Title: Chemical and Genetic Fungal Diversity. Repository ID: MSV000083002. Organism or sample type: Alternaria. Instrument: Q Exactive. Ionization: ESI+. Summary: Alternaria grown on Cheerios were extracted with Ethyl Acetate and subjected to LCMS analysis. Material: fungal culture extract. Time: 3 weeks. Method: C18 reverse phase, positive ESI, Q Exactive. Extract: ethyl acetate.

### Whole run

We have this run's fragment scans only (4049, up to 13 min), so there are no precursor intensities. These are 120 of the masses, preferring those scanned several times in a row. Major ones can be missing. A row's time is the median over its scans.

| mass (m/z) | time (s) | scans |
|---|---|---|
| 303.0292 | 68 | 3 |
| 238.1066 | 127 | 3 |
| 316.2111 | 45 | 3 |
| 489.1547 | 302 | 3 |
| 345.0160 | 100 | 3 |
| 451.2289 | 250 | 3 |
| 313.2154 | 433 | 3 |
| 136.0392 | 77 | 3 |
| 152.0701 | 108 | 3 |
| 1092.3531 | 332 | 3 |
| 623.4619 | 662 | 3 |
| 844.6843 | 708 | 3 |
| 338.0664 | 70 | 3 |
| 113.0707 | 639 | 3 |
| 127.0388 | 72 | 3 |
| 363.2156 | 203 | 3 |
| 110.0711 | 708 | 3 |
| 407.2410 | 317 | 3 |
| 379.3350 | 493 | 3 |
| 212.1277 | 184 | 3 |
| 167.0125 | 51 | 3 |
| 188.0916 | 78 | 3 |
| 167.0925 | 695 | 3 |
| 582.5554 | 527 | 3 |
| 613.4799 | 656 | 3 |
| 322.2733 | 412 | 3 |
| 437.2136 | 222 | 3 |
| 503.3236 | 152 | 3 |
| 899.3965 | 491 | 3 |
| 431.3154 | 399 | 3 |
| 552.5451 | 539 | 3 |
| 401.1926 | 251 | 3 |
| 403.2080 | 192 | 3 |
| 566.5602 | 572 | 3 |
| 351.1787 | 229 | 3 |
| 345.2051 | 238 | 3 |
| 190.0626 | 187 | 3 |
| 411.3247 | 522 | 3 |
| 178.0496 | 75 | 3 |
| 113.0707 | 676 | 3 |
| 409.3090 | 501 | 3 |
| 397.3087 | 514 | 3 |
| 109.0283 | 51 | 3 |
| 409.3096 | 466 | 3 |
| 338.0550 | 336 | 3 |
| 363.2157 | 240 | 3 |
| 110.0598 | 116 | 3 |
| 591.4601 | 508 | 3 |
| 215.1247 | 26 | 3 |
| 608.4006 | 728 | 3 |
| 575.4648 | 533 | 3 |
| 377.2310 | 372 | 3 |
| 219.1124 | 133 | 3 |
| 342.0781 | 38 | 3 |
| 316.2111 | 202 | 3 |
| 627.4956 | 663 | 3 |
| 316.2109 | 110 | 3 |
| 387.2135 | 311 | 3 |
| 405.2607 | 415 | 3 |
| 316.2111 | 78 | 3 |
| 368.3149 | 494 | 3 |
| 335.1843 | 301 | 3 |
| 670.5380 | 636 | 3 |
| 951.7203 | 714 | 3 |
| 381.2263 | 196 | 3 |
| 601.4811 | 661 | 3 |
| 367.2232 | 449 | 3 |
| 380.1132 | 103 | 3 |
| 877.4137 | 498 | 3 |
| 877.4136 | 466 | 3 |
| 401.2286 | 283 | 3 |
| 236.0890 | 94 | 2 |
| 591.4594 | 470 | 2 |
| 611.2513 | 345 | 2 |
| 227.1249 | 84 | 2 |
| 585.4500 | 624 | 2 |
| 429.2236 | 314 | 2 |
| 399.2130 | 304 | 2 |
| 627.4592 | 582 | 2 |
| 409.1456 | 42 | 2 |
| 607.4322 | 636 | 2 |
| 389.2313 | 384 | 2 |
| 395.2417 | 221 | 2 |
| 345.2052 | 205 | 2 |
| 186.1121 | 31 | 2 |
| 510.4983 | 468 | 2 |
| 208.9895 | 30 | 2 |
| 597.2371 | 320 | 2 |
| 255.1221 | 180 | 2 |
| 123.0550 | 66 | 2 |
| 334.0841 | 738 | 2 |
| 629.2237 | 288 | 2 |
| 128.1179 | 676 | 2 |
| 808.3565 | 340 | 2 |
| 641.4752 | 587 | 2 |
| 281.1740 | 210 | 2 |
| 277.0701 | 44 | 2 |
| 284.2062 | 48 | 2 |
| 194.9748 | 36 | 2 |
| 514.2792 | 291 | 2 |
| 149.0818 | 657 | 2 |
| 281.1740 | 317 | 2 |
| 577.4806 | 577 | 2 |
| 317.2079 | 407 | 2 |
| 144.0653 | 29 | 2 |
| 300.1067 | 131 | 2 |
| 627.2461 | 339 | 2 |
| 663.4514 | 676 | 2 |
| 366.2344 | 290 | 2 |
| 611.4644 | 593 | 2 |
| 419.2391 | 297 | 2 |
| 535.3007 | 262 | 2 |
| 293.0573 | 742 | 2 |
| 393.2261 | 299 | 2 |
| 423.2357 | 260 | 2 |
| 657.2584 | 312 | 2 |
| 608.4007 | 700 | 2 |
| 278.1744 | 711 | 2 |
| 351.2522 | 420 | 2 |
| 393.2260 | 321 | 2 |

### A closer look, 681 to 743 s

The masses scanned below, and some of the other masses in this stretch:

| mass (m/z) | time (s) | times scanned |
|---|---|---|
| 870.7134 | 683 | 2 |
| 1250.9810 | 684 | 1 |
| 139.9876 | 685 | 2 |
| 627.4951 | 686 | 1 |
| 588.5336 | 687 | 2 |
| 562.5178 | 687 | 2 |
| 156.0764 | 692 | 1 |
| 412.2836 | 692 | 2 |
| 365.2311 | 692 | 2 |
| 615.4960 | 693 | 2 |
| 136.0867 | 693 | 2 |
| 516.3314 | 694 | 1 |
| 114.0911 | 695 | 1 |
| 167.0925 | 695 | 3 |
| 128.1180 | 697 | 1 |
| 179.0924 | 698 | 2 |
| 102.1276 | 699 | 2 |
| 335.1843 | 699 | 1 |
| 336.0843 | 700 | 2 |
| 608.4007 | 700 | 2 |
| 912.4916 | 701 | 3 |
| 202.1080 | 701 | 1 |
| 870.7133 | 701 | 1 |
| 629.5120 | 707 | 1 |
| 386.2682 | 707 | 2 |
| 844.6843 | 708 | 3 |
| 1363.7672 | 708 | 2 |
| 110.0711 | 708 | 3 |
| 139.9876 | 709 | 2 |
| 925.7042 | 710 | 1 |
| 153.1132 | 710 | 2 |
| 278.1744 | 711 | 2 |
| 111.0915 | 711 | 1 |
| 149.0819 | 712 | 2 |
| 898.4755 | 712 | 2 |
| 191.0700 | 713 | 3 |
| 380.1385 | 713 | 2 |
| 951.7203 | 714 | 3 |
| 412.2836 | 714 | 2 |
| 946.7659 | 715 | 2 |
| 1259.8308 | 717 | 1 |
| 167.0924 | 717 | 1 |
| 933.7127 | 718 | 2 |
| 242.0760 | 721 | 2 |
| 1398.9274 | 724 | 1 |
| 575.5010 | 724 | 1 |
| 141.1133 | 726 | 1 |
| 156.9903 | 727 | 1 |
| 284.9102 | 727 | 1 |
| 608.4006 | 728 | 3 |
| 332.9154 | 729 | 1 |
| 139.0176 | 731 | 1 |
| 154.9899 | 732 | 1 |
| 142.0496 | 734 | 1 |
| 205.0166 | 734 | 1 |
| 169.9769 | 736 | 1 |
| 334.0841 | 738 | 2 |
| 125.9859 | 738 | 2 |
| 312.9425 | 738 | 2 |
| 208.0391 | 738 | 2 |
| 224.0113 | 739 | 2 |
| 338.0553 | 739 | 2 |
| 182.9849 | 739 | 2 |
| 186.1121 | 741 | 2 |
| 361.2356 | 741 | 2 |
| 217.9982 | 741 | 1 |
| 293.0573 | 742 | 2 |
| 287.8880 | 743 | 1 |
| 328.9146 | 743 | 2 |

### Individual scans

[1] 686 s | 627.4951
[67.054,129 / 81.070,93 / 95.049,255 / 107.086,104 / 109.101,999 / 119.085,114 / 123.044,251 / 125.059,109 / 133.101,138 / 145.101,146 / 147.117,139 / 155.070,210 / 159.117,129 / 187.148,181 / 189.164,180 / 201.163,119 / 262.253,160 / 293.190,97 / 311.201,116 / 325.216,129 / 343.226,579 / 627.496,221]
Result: Small ions: 159.117 C12H15+, 155.070 C8H11O3+, 147.117 C11H15+, 145.101 C11H13+, 133.101 C10H13+, 125.059 C7H9O2+, 123.044 C7H7O2+, 119.085 C9H11+, 109.101 C8H13+, 107.086 C8H11+, 95.049 C6H7O+, 81.070 C6H9+, 67.054 C5H7+. Candidate ion formulas, none certain: C40H67O5+, score 0.33. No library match.

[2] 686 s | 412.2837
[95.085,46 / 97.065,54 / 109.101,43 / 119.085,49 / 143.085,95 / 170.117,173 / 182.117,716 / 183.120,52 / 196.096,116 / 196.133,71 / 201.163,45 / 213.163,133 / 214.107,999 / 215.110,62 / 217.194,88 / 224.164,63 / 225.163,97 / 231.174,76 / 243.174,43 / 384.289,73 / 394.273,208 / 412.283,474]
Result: Ion formula C26H38NO3+; adduct and structure open. Class: Prenol lipids.
Assigned peaks:
- 412.283: precursor
- 394.273: C26H36NO2+ loss of H2O
- 384.289: C25H38NO2+ loss of CO
- 243.174: C17H23O+
- 231.174: C16H23O+
- 225.163: C17H21+
- 224.164: C13H22NO2+
- 217.194: C16H25+
- 213.163: C16H21+
- 201.163: C15H21+
- 196.133: C11H18NO2+
- 196.096: C10H14NO3+
- 182.117: C10H16NO2+
- 170.117: C9H16NO2+
- 143.085: C11H11+
- 119.085: C9H11+
- 109.101: C8H13+
- 97.065: C6H9O+
- 95.085: C7H11+

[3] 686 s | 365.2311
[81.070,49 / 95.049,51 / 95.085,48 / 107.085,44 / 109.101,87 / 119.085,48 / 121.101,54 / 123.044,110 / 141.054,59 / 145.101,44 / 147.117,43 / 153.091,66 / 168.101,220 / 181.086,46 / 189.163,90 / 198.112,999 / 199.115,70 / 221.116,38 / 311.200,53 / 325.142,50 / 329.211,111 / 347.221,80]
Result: Likely formula C21H32O5 ([M+H]+, ion C21H33O5+). Some main peaks are unassigned, so the spectrum may be mixed.

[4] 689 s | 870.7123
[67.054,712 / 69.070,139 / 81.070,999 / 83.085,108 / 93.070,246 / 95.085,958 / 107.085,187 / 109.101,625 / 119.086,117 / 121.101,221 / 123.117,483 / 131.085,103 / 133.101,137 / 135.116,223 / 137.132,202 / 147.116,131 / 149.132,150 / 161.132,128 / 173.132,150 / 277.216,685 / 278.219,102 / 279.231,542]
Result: Small ions: 173.132 C13H17+, 161.132 C12H17+, 149.132 C11H17+, 147.116 C11H15+, 137.132 C10H17+, 135.116 C10H15+, 133.101 C10H13+, 131.085 C10H11+, 123.117 C9H15+, 119.086 C9H11+, 109.101 C8H13+, 107.085 C8H11+, 95.085 C7H11+, 93.070 C7H9+, 83.085 C6H11+, 81.070 C6H9+, 69.070 C5H9+, 67.054 C5H7+. No formula scored well. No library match.

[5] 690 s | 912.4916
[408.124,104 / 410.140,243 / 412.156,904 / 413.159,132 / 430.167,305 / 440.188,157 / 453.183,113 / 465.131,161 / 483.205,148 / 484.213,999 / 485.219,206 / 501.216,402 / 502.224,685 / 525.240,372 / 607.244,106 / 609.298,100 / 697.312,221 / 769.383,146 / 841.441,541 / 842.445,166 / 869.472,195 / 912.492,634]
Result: No formula scored well. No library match.

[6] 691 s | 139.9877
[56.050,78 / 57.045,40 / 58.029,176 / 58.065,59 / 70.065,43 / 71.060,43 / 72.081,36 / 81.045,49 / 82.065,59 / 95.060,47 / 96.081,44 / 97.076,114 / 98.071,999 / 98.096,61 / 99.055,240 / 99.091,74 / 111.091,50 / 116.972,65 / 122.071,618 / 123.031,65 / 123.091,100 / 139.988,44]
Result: No formula scored well. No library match.

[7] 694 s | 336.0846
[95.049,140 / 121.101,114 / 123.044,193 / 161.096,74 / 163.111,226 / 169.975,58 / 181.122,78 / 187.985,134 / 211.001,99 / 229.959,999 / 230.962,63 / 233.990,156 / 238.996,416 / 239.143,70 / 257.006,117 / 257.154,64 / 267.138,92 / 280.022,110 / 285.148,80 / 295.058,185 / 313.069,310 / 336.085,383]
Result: Precursor loses C4H8 to 280.022. Small ions: 123.044 C7H7O2+, 95.049 C6H7O+. No formula scored well. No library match.

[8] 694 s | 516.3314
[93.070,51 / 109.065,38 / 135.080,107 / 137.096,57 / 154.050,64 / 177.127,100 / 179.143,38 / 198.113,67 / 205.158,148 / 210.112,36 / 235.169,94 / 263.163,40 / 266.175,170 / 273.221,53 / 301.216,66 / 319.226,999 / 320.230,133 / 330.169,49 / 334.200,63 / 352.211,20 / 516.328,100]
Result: Likely formula C30H45NO6 ([M+H]+, ion C30H46NO6+).
Assigned peaks:
- 516.328: precursor
- 334.200: C19H28NO4+
- 330.169: C19H24NO4+
- 319.226: C20H31O3+
- 301.216: C20H29O2+
- 273.221: C19H29O+
- 266.175: C15H24NO3+
- 235.169: C15H23O2+
- 205.158: C14H21O+
- 198.113: C10H16NO3+
- 177.127: C12H17O+
- 154.050: C7H8NO3+
- 137.096: C9H13O+
- 135.080: C9H11O+
- 93.070: C7H9+

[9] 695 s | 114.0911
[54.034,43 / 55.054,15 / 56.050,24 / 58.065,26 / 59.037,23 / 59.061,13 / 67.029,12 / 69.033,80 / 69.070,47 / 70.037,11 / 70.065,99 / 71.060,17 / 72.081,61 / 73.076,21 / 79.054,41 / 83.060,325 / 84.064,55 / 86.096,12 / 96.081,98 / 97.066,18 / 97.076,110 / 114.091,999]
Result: Likely formula C6H11NO ([M+H]+, ion C6H12NO+).

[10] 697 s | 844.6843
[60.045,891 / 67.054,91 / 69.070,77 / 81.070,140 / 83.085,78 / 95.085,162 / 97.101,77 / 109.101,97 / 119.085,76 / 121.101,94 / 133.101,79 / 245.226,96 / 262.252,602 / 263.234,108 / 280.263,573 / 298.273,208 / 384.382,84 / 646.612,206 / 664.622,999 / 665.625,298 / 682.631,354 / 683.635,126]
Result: Tentatively the lipid HexCer 42:1;O4 (C48H93NO10, [M+H]+).
Assigned peaks:
- 682.631: C42H84NO5+
- 664.622: C42H82NO4+
- 646.612: C42H80NO3+
- 384.382: C24H50NO2+
- 298.273: C18H36NO2+
- 280.263: C18H34NO+
- 262.252: C18H32N+
- 245.226: C18H29+
- 133.101: C10H13+
- 119.085: C9H11+
- 109.101: C8H13+
- 97.101: C7H13+
- 95.085: C7H11+
- 83.085: C6H11+
- 81.070: C6H9+
- 69.070: C5H9+
- 67.054: C5H7+
- 60.045: C2H6NO+

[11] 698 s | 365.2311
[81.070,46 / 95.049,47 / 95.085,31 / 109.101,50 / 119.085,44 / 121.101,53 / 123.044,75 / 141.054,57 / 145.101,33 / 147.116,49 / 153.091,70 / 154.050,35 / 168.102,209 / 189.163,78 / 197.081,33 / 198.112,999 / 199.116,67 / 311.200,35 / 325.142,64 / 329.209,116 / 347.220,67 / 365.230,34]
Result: Likely formula C21H32O5 ([M+H]+, ion C21H33O5+). Some main peaks are unassigned, so the spectrum may be mixed.

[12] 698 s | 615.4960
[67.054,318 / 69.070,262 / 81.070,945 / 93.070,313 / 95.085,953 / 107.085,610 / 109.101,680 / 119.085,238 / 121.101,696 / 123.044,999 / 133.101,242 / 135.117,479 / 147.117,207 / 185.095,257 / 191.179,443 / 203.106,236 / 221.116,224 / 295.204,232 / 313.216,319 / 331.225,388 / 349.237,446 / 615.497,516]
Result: Likely formula C39H66O5 ([M+H]+, ion C39H67O5+). A better scan would help confirm this.
Assigned peaks:
- 615.497: precursor
- 349.237: C21H33O4+
- 331.225: C21H31O3+
- 313.216: C21H29O2+
- 203.106: C13H15O2+
- 191.179: C14H23+
- 185.095: C13H13O+
- 147.117: C11H15+
- 135.117: C10H15+
- 133.101: C10H13+
- 123.044: C7H7O2+
- 119.085: C9H11+
- 109.101: C8H13+
- 107.085: C8H11+
- 95.085: C7H11+
- 93.070: C7H9+
- 81.070: C6H9+
- 69.070: C5H9+
- 67.054: C5H7+

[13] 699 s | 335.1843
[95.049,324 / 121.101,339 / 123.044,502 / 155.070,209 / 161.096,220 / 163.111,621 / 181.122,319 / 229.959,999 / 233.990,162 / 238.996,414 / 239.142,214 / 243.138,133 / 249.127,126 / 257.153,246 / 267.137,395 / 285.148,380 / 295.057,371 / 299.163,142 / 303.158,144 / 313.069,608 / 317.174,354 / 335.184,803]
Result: Precursor loses H2O to 317.174, CH4O to 303.158, 2 H2O to 299.163. Small ions: 163.111 C11H15O+, 155.070 C8H11O3+, 123.044 C7H7O2+, 95.049 C6H7O+. No formula scored well. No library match.

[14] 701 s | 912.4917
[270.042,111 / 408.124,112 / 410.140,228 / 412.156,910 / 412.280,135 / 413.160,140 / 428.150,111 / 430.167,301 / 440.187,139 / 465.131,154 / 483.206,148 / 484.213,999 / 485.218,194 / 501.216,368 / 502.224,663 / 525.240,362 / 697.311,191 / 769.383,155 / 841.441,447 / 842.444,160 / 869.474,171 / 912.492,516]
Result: No formula scored well. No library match.

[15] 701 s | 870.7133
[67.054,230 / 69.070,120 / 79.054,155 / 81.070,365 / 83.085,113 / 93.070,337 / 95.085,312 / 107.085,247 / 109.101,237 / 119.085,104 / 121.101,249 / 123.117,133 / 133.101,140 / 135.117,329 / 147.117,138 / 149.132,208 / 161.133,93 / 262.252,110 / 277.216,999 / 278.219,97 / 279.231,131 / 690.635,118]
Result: Small ions: 161.133 C12H17+, 149.132 C11H17+, 147.117 C11H15+, 135.117 C10H15+, 133.101 C10H13+, 123.117 C9H15+, 119.085 C9H11+, 109.101 C8H13+, 107.085 C8H11+, 95.085 C7H11+, 93.070 C7H9+, 83.085 C6H11+, 81.070 C6H9+, 79.054 C6H7+, 69.070 C5H9+, 67.054 C5H7+. No formula scored well. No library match.

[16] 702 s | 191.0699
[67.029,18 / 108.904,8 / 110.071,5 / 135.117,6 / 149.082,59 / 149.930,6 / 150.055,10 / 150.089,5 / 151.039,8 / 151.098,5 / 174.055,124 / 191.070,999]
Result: Ion formula probably C11H11O3+. This ion alone may not settle the call.

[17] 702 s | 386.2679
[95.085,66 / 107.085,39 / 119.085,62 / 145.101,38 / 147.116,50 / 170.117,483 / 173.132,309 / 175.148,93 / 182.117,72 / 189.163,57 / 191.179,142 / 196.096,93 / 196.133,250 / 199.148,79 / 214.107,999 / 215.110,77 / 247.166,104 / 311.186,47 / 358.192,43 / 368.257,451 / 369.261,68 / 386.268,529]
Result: Likely formula C24H35NO3 ([M+H]+, ion C24H36NO3+).
Assigned peaks:
- 386.268: precursor
- 368.257: C24H34NO2+ loss of H2O
- 199.148: C15H19+
- 196.133: C11H18NO2+
- 196.096: C10H14NO3+
- 191.179: C14H23+
- 189.163: C14H21+
- 182.117: C10H16NO2+
- 175.148: C13H19+
- 173.132: C13H17+
- 170.117: C9H16NO2+
- 147.116: C11H15+
- 119.085: C9H11+
- 95.085: C7H11+

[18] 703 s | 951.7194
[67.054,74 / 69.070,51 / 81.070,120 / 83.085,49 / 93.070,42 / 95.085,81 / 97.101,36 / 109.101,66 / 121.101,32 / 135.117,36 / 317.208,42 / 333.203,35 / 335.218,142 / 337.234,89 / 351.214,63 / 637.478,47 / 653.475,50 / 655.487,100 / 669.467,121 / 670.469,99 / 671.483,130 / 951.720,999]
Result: Small ions: 135.117 C10H15+, 109.101 C8H13+, 97.101 C7H13+, 95.085 C7H11+, 93.070 C7H9+, 83.085 C6H11+, 81.070 C6H9+, 69.070 C5H9+, 67.054 C5H7+. No formula scored well. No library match.

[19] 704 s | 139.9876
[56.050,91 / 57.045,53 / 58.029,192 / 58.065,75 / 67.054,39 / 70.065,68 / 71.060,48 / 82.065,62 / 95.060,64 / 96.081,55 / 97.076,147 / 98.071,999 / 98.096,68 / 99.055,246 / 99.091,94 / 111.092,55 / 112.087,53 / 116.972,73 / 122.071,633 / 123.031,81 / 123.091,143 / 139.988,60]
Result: No formula scored well. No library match.

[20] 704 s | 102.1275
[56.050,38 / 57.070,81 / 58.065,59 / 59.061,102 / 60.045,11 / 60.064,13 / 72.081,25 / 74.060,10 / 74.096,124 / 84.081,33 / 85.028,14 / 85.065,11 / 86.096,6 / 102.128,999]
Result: Tentatively Triethylamine, CCN(CC)CC (C6H15N, [M+H]+). Class: Organonitrogen compounds.
Assigned peaks:
- 102.128: precursor
- 86.096: C5H12N+ loss of CH4
- 74.096: C4H12N+ loss of C2H4
- 72.081: C4H10N+ loss of C2H6
- 58.065: C3H8N+ loss of C3H8
- 57.070: C4H9+ loss of C2H7N
Structure candidates for C6H15N [M+H]+, most likely first:
- Triethylamine, CCN(CC)CC (61%)
- N,N-dimethylbutylamine, CCCCN(C)C (4%)
- hexylamine, CCCCCCN (3%)
- not listed (32%)

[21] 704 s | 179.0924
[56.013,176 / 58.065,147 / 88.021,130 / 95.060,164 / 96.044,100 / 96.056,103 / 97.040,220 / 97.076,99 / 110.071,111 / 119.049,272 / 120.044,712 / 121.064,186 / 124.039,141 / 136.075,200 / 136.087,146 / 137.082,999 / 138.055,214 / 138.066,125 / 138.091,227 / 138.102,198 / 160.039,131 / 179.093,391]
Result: Ion formula probably C8H11N4O+.
Assigned peaks:
- 179.093: precursor
- 138.066: C6H8N3O+ loss of C2H3N
- 137.082: C6H9N4+ loss of C2H2O
- 136.087: C7H10N3+ loss of HNCO
- 120.044: C7H6NO+ loss of CH5N3
- 110.071: C5H8N3+ loss of C3H3NO
- 97.076: C5H9N2+ loss of C3H2N2O
- 97.040: C4H5N2O+ loss of C4H6N2
- 96.056: C4H6N3+ loss of C4H5NO
- 96.044: C5H6NO+ loss of C3H5N3
- 95.060: C5H7N2+ loss of C3H4N2O
- 58.065: C3H8N+
- 56.013: C2H2NO+

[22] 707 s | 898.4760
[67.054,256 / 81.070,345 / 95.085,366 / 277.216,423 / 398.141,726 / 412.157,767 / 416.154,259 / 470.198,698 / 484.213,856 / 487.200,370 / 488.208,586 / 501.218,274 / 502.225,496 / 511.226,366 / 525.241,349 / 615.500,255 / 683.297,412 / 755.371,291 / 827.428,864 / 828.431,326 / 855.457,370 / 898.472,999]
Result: Small ions: 95.085 C7H11+, 81.070 C6H9+, 67.054 C5H7+. No formula scored well. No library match.

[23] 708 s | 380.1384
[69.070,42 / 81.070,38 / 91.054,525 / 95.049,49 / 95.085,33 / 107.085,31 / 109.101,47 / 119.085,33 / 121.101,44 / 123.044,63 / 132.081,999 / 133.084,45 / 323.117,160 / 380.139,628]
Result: Likely Benzomalvin B, CN1C(=O)c2ccccc2-n2c(nc3ccccc3c2=O)C1=Cc1ccccc1 (C24H17N3O2, [M+H]+). Class: Pyrimidodiazepines.
Assigned peaks:
- 380.139: precursor
- 323.117: C22H15N2O+ loss of C2H3NO
- 132.081: C9H10N+
- 123.044: C7H7O2+
- 95.049: C6H7O+
- 91.054: C7H7+ benzyl/tropylium
Structure candidates for C24H17N3O2 [M+H]+, most likely first:
- Benzomalvin B, CN1C(=O)c2ccccc2-n2c(nc3ccccc3c2=O)C1=Cc1ccccc1 (71%)
- not listed (29%)

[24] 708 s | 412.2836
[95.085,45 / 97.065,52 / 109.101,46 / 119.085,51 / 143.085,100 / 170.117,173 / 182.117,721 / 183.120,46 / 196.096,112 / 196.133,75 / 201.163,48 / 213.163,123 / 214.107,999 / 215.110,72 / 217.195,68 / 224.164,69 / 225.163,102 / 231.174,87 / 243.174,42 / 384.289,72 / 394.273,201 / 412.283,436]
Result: Ion formula C26H38NO3+; adduct and structure open. Class: Prenol lipids.
Assigned peaks:
- 412.283: precursor
- 394.273: C26H36NO2+ loss of H2O
- 384.289: C25H38NO2+ loss of CO
- 243.174: C17H23O+
- 231.174: C16H23O+
- 225.163: C17H21+
- 224.164: C13H22NO2+
- 217.195: C16H25+
- 213.163: C16H21+
- 201.163: C15H21+
- 196.133: C11H18NO2+
- 196.096: C10H14NO3+
- 182.117: C10H16NO2+
- 170.117: C9H16NO2+
- 143.085: C11H11+
- 119.085: C9H11+
- 109.101: C8H13+
- 97.065: C6H9O+
- 95.085: C7H11+

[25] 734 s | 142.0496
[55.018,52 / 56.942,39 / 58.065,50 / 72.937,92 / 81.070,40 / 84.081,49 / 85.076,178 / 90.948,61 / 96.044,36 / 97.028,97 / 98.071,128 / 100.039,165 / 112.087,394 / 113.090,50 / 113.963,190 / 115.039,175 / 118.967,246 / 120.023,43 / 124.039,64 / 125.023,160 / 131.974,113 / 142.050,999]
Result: Ion formula probably C6H8NO3+.

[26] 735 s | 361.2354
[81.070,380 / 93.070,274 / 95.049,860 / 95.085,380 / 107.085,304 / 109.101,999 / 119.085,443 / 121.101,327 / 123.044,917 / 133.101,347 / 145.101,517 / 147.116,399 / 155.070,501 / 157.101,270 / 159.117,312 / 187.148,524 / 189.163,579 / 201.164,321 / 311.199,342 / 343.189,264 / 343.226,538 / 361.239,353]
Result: Likely formula C22H32O4 ([M+H]+, ion C22H33O4+). Class: Prenol lipids.
Assigned peaks:
- 361.239: precursor
- 343.226: C22H31O3+ loss of H2O
- 311.199: C21H27O2+
- 201.164: C15H21+
- 189.163: C14H21+
- 187.148: C14H19+
- 159.117: C12H15+
- 157.101: C12H13+
- 155.070: C8H11O3+
- 147.116: C11H15+
- 145.101: C11H13+
- 133.101: C10H13+
- 123.044: C7H7O2+
- 119.085: C9H11+
- 109.101: C8H13+
- 107.085: C8H11+
- 95.085: C7H11+
- 95.049: C6H7O+
- 93.070: C7H9+
- 81.070: C6H9+

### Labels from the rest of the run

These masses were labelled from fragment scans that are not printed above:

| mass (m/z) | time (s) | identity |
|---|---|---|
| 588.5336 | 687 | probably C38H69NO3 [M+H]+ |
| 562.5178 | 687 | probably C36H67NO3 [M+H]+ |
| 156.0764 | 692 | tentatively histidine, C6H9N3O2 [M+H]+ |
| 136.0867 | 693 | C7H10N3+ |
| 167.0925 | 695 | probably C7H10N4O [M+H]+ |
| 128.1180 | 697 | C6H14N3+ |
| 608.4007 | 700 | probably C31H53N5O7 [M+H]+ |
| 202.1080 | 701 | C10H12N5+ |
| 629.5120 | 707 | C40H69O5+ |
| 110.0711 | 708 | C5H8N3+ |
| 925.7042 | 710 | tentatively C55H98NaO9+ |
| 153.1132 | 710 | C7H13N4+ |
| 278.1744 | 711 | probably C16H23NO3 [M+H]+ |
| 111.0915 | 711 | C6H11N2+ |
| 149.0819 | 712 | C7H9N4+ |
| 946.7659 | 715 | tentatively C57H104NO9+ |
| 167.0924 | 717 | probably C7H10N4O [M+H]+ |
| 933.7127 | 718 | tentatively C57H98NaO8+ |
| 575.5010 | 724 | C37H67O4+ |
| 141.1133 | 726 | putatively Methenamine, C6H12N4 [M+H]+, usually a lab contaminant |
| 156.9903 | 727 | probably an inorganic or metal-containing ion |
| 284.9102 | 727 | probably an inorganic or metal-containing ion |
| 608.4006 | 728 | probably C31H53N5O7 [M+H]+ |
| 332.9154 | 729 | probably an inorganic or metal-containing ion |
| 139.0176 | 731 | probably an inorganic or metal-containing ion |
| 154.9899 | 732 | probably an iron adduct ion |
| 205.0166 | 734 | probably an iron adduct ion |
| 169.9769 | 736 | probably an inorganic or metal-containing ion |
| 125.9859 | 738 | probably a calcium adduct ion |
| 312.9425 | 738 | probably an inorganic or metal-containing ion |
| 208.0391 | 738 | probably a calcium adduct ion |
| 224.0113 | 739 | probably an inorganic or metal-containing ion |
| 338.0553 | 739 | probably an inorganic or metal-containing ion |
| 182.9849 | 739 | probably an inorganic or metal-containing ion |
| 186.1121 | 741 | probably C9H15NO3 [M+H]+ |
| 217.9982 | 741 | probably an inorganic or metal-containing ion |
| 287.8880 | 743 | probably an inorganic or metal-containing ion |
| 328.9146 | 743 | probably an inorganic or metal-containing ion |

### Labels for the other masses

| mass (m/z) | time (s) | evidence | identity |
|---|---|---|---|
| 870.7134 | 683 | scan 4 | no label |
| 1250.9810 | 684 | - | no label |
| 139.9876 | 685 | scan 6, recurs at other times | no label (perhaps background, or a peak's tail) |
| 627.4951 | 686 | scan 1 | no label |
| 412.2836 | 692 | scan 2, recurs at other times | C26H38NO3+ (perhaps background, or a peak's tail) |
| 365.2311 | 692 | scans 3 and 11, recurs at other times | probably C21H32O5 [M+H]+ (the spectrum may be mixed) (perhaps background, or a peak's tail) |
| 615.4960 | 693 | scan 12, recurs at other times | probably C39H66O5 [M+H]+ (perhaps background, or a peak's tail) |
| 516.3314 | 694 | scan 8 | probably C30H45NO6 [M+H]+ |
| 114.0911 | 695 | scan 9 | probably C6H11NO [M+H]+ |
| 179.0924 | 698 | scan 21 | tentatively C8H11N4O+ |
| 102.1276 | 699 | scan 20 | tentatively Triethylamine, C6H15N [M+H]+, usually a lab contaminant |
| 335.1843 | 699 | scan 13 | no label |
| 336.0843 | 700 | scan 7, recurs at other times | no label (perhaps background, or a peak's tail) |
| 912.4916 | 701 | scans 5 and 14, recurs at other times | no label (perhaps background, or a peak's tail) |
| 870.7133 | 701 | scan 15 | no label |
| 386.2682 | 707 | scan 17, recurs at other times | probably C24H35NO3 [M+H]+ (perhaps background, or a peak's tail) |
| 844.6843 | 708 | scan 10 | tentatively HexCer 42:1;O4, C48H93NO10 [M+H]+ |
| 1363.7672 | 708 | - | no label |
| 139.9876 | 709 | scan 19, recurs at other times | no label (perhaps background, or a peak's tail) |
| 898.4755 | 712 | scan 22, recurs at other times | no label (perhaps background, or a peak's tail) |
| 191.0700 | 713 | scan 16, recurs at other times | tentatively C11H11O3+ (perhaps background, or a peak's tail) |
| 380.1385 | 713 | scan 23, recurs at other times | likely Benzomalvin B, C24H17N3O2 [M+H]+ (perhaps background, or a peak's tail) |
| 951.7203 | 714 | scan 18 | no label |
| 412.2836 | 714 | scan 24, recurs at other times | C26H38NO3+ (perhaps background, or a peak's tail) |
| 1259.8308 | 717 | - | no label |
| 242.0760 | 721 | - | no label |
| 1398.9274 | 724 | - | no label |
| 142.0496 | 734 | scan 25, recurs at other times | tentatively C6H8NO3+ (perhaps background, or a peak's tail) |
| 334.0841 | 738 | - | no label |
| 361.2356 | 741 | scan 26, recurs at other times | probably C22H32O4 [M+H]+ (perhaps background, or a peak's tail) |
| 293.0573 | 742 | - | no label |